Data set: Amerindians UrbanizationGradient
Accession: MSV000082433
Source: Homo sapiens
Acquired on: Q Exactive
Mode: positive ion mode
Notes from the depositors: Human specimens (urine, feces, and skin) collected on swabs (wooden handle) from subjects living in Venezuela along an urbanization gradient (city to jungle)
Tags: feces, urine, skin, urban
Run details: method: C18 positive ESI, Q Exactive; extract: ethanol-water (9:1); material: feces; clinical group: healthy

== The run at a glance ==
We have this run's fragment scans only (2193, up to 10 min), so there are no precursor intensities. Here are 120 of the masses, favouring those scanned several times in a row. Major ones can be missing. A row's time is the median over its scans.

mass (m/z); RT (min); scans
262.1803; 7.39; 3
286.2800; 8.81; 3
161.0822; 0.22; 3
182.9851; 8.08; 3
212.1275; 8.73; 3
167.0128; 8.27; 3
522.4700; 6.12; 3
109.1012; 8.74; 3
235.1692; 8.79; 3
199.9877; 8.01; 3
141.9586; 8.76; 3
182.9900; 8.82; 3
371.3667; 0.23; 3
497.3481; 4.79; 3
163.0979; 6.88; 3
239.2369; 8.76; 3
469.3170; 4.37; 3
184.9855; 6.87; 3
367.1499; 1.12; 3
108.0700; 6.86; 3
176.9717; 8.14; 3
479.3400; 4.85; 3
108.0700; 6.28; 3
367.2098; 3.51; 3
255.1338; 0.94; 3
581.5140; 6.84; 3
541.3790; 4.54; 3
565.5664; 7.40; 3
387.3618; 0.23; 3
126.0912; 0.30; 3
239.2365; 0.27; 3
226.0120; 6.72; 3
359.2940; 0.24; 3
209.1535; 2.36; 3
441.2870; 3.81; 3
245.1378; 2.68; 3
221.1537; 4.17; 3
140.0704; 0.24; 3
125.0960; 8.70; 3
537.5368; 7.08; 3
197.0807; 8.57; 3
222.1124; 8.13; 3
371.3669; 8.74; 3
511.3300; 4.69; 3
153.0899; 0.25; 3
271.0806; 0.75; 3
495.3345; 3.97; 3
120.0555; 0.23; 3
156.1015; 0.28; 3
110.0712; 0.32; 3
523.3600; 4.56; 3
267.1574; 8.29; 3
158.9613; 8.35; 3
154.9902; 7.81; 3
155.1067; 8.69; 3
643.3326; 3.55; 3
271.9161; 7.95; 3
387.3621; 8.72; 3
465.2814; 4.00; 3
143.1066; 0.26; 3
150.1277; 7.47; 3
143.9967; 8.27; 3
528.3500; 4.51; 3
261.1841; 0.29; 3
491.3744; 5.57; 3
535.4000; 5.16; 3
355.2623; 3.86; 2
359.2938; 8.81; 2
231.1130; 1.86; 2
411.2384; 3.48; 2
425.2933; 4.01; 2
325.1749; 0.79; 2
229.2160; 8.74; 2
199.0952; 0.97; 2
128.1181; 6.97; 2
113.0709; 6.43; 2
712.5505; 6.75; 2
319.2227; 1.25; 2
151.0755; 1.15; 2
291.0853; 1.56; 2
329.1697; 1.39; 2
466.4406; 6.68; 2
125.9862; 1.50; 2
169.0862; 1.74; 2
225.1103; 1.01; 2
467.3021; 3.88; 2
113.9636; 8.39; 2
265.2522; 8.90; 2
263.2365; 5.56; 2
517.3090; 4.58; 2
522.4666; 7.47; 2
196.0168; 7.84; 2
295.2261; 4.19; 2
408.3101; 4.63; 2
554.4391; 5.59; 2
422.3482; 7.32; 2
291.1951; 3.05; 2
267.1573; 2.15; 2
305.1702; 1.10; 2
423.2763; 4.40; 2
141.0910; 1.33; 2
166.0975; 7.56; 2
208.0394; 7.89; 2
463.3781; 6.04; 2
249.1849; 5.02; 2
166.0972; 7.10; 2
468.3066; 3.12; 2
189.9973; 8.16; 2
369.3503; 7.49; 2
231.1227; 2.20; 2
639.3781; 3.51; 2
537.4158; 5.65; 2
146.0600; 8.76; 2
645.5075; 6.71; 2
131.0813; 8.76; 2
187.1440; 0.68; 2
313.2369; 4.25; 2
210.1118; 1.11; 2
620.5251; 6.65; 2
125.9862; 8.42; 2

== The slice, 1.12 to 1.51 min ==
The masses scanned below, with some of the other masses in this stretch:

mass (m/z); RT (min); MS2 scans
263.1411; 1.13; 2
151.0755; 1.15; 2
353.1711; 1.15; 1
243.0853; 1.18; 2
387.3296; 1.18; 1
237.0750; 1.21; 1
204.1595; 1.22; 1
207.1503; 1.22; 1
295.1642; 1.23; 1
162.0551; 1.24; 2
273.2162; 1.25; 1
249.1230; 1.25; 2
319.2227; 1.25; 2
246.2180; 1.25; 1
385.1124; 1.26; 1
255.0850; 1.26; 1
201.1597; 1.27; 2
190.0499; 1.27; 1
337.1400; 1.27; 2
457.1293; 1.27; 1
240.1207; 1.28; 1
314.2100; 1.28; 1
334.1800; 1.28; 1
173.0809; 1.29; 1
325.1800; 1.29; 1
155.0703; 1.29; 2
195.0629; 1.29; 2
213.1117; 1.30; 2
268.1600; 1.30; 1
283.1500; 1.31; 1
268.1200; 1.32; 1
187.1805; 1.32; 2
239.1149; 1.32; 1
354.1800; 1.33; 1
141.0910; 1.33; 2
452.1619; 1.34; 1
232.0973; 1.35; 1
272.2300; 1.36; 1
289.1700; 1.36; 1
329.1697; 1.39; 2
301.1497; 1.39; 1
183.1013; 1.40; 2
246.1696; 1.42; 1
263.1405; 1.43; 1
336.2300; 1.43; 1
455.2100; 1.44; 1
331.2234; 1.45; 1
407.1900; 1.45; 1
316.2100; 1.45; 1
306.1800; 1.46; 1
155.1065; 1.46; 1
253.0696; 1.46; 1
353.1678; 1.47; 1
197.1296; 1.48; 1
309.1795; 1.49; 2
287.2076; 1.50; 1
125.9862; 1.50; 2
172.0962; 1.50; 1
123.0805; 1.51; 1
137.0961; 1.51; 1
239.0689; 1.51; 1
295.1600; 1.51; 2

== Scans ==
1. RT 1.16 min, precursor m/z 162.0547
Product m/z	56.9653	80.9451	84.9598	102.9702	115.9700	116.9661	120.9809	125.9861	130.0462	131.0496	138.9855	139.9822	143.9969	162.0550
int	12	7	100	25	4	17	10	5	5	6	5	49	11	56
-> Likely magnesium adduct ion: MgC3H12N3OS+.

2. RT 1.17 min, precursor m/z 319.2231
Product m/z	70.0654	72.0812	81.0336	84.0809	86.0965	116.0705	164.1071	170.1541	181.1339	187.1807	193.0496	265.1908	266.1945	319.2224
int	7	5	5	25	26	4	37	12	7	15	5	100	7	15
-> Tentative formulas, best first: C15H31N2O5+, score 0.89. The first would be C15H30N2O5 as [M+H]+. Losses from the precursor: 3 H2O to 265.1908, C5H8O4 to 187.1807. By mass alone: 86.0965 C5H12N+, 84.0809 C5H10N+, 70.0654 C4H8N+. Possible markers: 86.0965 (leucine or isoleucine immonium), 84.0809 (lysine or pipecolate immonium).

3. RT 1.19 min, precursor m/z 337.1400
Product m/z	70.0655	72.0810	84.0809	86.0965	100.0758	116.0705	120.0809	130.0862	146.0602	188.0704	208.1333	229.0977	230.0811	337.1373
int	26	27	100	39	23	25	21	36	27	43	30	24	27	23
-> C16H21N2O6+; most likely C16H20N2O6 as [M+H]+. No structure assigned.
Candidates for C16H20N2O6 [M+H]+, with the chance of each: NC(Cc1cn(C2OC(CO)C(O)C2O)c2ccccc12)C(=O)O (in silico), p=0.13; NC(Cc1cn(C2OCC(O)C(O)C2O)c2ccccc12)C(=O)O, p=0.06; NC(Cc1c(C2OCC(O)C(O)C2O)[nH]c2ccccc12)C(=O)O, p=0.05; other, p=0.76

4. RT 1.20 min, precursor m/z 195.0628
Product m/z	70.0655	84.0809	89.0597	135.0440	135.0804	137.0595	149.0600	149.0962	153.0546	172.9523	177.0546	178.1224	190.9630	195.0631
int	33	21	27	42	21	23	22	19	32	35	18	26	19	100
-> By mass alone: 89.0597 C4H9O2+. Possible markers: 89.0597 (polyethylene glycol unit).

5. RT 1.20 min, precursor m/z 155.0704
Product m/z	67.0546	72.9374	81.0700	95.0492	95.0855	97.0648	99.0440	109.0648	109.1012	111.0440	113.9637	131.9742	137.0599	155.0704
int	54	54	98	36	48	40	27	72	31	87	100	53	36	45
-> Ion formula C8H11O3+; adduct and structure open.

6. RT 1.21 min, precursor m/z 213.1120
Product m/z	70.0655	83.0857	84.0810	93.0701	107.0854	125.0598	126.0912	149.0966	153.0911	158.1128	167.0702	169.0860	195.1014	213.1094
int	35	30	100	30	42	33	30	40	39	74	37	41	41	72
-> Losses from the precursor: H2O to 195.1014, C2H6O to 167.0702, C2H4O2 to 153.0911, CH2O2 + H2O to 149.0966. By mass alone: 107.0854 C8H11+, 93.0701 C7H9+, 84.0810 C5H10N+, 83.0857 C6H11+, 70.0655 C4H8N+. Possible markers: 84.0810 (lysine or pipecolate immonium), 70.0655 (proline immonium).

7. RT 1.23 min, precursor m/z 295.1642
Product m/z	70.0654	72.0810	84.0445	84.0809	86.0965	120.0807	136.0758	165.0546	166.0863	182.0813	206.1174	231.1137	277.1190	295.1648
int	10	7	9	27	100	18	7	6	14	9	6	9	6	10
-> [M+H]+ of C15H22N2O4; a weak lead is H-Leu-Tyr-OH, CC(C)CC(N)C(=O)NC(Cc1ccc(O)cc1)C(=O)O or something close to it.

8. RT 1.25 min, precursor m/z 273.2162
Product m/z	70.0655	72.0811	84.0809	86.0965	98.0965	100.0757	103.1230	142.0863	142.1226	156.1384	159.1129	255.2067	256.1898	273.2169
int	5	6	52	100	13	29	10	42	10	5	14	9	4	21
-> C14H29N2O3+; most likely C14H28N2O3 as [M+H]+. No structure assigned.

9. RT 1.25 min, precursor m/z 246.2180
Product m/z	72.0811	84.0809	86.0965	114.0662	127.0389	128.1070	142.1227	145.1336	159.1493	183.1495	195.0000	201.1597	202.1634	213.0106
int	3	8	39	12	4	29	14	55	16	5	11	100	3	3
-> Ion formula C12H28N3O2+; adduct and structure open.

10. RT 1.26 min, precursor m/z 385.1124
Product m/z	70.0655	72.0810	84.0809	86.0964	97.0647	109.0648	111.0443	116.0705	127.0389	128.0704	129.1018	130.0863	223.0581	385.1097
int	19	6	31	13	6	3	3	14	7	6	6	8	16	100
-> Losses from the precursor: C6H10O5 to 223.0581. By mass alone: 116.0705 C5H10NO2+, 86.0964 C5H12N+, 84.0809 C5H10N+, 72.0810 C4H10N+, 70.0655 C4H8N+. Possible markers: 86.0964 (leucine or isoleucine immonium), 84.0809 (lysine or pipecolate immonium), 70.0655 (proline immonium).

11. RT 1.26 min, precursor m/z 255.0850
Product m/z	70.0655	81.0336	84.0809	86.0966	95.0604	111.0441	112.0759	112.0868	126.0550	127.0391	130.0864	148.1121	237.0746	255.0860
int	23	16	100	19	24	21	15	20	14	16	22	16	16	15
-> Tentative formulas, best first: C6H16N4O5P+, score 0.48. Losses from the precursor: H2O to 237.0746. By mass alone: 95.0604 C5H7N2+, 84.0809 C5H10N+, 70.0655 C4H8N+. Possible markers: 84.0809 (lysine or pipecolate immonium), 70.0655 (proline immonium).

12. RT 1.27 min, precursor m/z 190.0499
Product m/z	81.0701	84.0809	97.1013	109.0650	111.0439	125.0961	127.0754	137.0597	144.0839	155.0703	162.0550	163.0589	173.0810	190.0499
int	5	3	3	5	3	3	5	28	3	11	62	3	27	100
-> [M+H]+ of C10H7NO3; best candidate, uncertain: Kynurenic acid, O=C(O)c1cc(=O)c2ccccc2[nH]1.

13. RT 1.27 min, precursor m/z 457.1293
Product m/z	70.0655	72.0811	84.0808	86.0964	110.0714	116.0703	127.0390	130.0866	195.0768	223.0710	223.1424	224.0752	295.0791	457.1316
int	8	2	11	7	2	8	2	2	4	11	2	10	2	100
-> Losses from the precursor: C6H10O5 to 295.0791. By mass alone: 116.0703 C5H10NO2+, 86.0964 C5H12N+, 84.0808 C5H10N+, 72.0811 C4H10N+, 70.0655 C4H8N+. Possible markers: 86.0964 (leucine or isoleucine immonium), 84.0808 (lysine or pipecolate immonium), 70.0655 (proline immonium).

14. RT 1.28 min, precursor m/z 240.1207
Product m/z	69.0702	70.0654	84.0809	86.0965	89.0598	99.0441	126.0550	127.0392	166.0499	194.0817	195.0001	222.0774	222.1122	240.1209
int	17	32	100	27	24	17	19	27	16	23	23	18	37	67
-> Ion formula C10H19NNaO4+; adduct and structure open. Another ion of the same compound would help confirm this.

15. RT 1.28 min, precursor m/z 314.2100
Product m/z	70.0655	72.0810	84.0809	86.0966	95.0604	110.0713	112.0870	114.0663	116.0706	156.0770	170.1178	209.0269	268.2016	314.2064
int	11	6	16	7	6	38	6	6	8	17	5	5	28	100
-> Ion formula C15H28N3O4+; adduct and structure open.

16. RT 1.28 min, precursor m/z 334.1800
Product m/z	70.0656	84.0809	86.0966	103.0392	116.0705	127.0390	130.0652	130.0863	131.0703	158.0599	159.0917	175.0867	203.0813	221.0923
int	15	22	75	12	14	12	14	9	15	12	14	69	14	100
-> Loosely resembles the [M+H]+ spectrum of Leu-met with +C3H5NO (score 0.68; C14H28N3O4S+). By mass alone: 130.0652 C9H8N+, 116.0705 C5H10NO2+, 86.0966 C5H12N+, 84.0809 C5H10N+, 70.0656 C4H8N+. Possible markers: 86.0966 (leucine or isoleucine immonium), 84.0809 (lysine or pipecolate immonium).

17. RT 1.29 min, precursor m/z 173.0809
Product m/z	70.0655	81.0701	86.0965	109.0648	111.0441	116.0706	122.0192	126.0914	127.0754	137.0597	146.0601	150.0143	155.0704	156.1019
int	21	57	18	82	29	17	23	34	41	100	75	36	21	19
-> Losses from the precursor: H2O to 155.0704, 2 H2O to 137.0597, CH2O2 to 127.0754, CH2O2 + H2O to 109.0648. By mass alone: 116.0706 C5H10NO2+, 81.0701 C6H9+, 70.0655 C4H8N+. Possible markers: 70.0655 (proline immonium).

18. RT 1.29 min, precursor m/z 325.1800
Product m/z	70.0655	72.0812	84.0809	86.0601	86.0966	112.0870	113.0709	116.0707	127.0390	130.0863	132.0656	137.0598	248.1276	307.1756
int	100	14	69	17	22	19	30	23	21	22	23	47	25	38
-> By mass alone: 132.0656 C5H10NO3+, 116.0707 C5H10NO2+, 113.0709 C5H9N2O+, 84.0809 C5H10N+, 70.0655 C4H8N+. Possible markers: 84.0809 (lysine or pipecolate immonium), 70.0655 (proline immonium).

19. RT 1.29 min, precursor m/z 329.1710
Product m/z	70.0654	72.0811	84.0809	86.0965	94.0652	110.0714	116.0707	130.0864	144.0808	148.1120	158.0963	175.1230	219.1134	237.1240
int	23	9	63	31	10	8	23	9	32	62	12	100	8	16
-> C15H25N2O6+; most likely C15H24N2O6 as [M+H]+. No structure assigned.
Candidates for C15H24N2O6 [M+H]+, with the chance of each: NC(CCCCn1c(C=O)ccc1CO)C(=O)OCC(O)CO (in silico), p=0.15; other, p=0.85

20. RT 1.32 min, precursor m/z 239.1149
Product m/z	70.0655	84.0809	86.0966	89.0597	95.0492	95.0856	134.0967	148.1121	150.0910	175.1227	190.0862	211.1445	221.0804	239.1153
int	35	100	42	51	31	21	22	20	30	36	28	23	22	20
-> By mass alone: 134.0967 C9H12N+, 89.0597 C4H9O2+, 86.0966 C5H12N+, 84.0809 C5H10N+, 70.0655 C4H8N+. Possible markers: 89.0597 (polyethylene glycol unit), 86.0966 (leucine or isoleucine immonium), 84.0809 (lysine or pipecolate immonium).

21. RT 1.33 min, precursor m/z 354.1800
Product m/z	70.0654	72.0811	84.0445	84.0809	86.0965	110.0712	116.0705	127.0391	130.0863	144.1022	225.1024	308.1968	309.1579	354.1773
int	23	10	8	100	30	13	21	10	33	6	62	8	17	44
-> Tentative formulas, best first: C20H24N3O3+, score 0.22. Losses from the precursor: CH3NO to 309.1579. By mass alone: 116.0705 C5H10NO2+, 86.0965 C5H12N+, 84.0809 C5H10N+, 72.0811 C4H10N+, 70.0654 C4H8N+. Possible markers: 86.0965 (leucine or isoleucine immonium), 84.0809 (lysine or pipecolate immonium), 70.0654 (proline immonium).

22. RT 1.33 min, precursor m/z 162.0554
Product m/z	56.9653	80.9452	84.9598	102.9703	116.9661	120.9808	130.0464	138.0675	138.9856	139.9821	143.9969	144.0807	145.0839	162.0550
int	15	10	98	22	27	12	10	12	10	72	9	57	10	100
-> Best ion formula, uncertain: C9H8NO2+. A better scan would help confirm this. Some main peaks are unassigned, so the spectrum may be mixed.

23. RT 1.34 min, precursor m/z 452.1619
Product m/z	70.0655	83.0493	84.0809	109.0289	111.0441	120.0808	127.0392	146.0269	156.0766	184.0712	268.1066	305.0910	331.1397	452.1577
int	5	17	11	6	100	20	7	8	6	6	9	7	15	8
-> By mass alone: 120.0808 C8H10N+, 84.0809 C5H10N+, 70.0655 C4H8N+. Possible markers: 120.0808 (phenylalanine immonium).

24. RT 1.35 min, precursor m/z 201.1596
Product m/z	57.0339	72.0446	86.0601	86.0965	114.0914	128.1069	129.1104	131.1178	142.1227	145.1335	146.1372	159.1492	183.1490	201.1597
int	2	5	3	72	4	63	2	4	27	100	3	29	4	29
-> [M+H]+ of C10H20N2O2; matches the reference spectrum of CCC(=O)NCCCCCNC(C)=O.

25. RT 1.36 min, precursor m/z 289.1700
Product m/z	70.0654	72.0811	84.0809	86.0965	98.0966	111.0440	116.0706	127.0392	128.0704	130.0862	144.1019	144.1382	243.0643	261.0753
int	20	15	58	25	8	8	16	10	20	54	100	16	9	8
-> By mass alone: 116.0706 C5H10NO2+, 86.0965 C5H12N+, 84.0809 C5H10N+, 72.0811 C4H10N+, 70.0654 C4H8N+. Possible markers: 86.0965 (leucine or isoleucine immonium), 84.0809 (lysine or pipecolate immonium), 70.0654 (proline immonium).

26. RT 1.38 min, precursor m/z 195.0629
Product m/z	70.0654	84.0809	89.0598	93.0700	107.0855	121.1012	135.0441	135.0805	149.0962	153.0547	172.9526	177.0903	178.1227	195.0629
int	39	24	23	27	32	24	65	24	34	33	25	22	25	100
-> By mass alone: 93.0700 C7H9+, 89.0598 C4H9O2+. Possible markers: 89.0598 (polyethylene glycol unit).

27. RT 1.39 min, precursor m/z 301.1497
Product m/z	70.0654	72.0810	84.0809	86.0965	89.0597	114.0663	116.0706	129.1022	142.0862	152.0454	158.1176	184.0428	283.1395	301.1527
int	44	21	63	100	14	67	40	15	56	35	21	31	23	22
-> Best ion formula, uncertain: C12H21N4O5+.

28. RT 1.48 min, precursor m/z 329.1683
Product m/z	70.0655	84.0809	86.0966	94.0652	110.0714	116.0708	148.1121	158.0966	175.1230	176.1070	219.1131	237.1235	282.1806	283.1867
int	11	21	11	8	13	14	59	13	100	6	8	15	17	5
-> C15H25N2O6+; most likely C15H24N2O6 as [M+H]+. No structure assigned.
Candidates for C15H24N2O6 [M+H]+, with the chance of each: NC(CCCCn1c(C=O)ccc1CO)C(=O)OCC(O)CO (in silico), p=0.15; other, p=0.85

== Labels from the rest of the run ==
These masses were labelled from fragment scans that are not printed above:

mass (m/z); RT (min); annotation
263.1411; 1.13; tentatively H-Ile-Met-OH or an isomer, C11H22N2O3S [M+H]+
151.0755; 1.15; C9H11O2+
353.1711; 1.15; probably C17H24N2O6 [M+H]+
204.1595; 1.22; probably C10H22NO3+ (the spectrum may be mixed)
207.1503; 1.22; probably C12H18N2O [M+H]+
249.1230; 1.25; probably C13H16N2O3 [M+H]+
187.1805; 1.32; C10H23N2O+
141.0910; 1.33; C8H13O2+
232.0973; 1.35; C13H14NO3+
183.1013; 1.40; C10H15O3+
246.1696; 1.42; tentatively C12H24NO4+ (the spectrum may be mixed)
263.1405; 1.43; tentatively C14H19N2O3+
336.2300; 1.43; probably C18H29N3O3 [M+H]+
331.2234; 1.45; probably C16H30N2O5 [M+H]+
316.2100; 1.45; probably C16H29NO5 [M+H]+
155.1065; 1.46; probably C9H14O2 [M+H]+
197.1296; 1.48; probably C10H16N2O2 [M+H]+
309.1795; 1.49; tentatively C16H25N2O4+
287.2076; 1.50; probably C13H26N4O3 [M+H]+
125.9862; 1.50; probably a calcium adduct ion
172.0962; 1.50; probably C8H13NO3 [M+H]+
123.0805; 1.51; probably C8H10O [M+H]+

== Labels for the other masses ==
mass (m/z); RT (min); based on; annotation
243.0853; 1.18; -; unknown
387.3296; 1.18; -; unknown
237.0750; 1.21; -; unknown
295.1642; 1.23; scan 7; tentatively H-Leu-Tyr-OH or an isomer, C15H22N2O4 [M+H]+
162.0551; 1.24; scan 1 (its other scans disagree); probably a magnesium adduct ion
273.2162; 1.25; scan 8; probably C14H28N2O3 [M+H]+
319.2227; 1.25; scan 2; unknown
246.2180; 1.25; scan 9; C12H28N3O2+
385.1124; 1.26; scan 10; unknown
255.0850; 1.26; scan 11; unknown
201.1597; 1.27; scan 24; putatively CCC(=O)NCCCCCNC(C)=O, C10H20N2O2 [M+H]+
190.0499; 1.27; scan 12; tentatively Kynurenic acid, C10H7NO3 [M+H]+
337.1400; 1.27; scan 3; probably C16H20N2O6 [M+H]+
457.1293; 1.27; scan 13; unknown
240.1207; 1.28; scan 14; probably C10H19NNaO4+
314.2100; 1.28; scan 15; C15H28N3O4+
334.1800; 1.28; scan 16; unknown
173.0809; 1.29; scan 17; unknown
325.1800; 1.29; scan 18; unknown
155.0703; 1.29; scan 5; C8H11O3+
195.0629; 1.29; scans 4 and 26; unknown
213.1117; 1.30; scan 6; unknown
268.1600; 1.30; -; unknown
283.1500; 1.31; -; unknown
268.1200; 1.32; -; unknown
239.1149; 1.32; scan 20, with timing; probably [M+K]+ of the molecule that gives 201.1597 (putatively CCC(=O)NCCCCCNC(C)=O)
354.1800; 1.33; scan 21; unknown
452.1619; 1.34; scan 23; unknown
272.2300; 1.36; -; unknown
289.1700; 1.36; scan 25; unknown
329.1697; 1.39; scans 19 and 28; probably C15H24N2O6 [M+H]+
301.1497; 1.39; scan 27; tentatively C12H21N4O5+
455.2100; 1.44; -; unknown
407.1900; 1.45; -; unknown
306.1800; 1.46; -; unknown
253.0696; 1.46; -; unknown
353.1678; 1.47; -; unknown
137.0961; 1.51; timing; probably [M+H-H2O]+ of the molecule that gives 155.1065 (C9H14O2)
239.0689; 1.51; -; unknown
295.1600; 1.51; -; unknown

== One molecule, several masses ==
- At 1.27 min, 2 masses probably come from one molecule, putatively CCC(=O)NCCCCCNC(C)=O (C10H20N2O2): 201.1597 [M+H]+ and 239.1149 [M+K]+.
- At 1.46 min, 2 masses probably come from one molecule, C9H14O2: 155.1065 [M+H]+ and 137.0961 [M+H-H2O]+.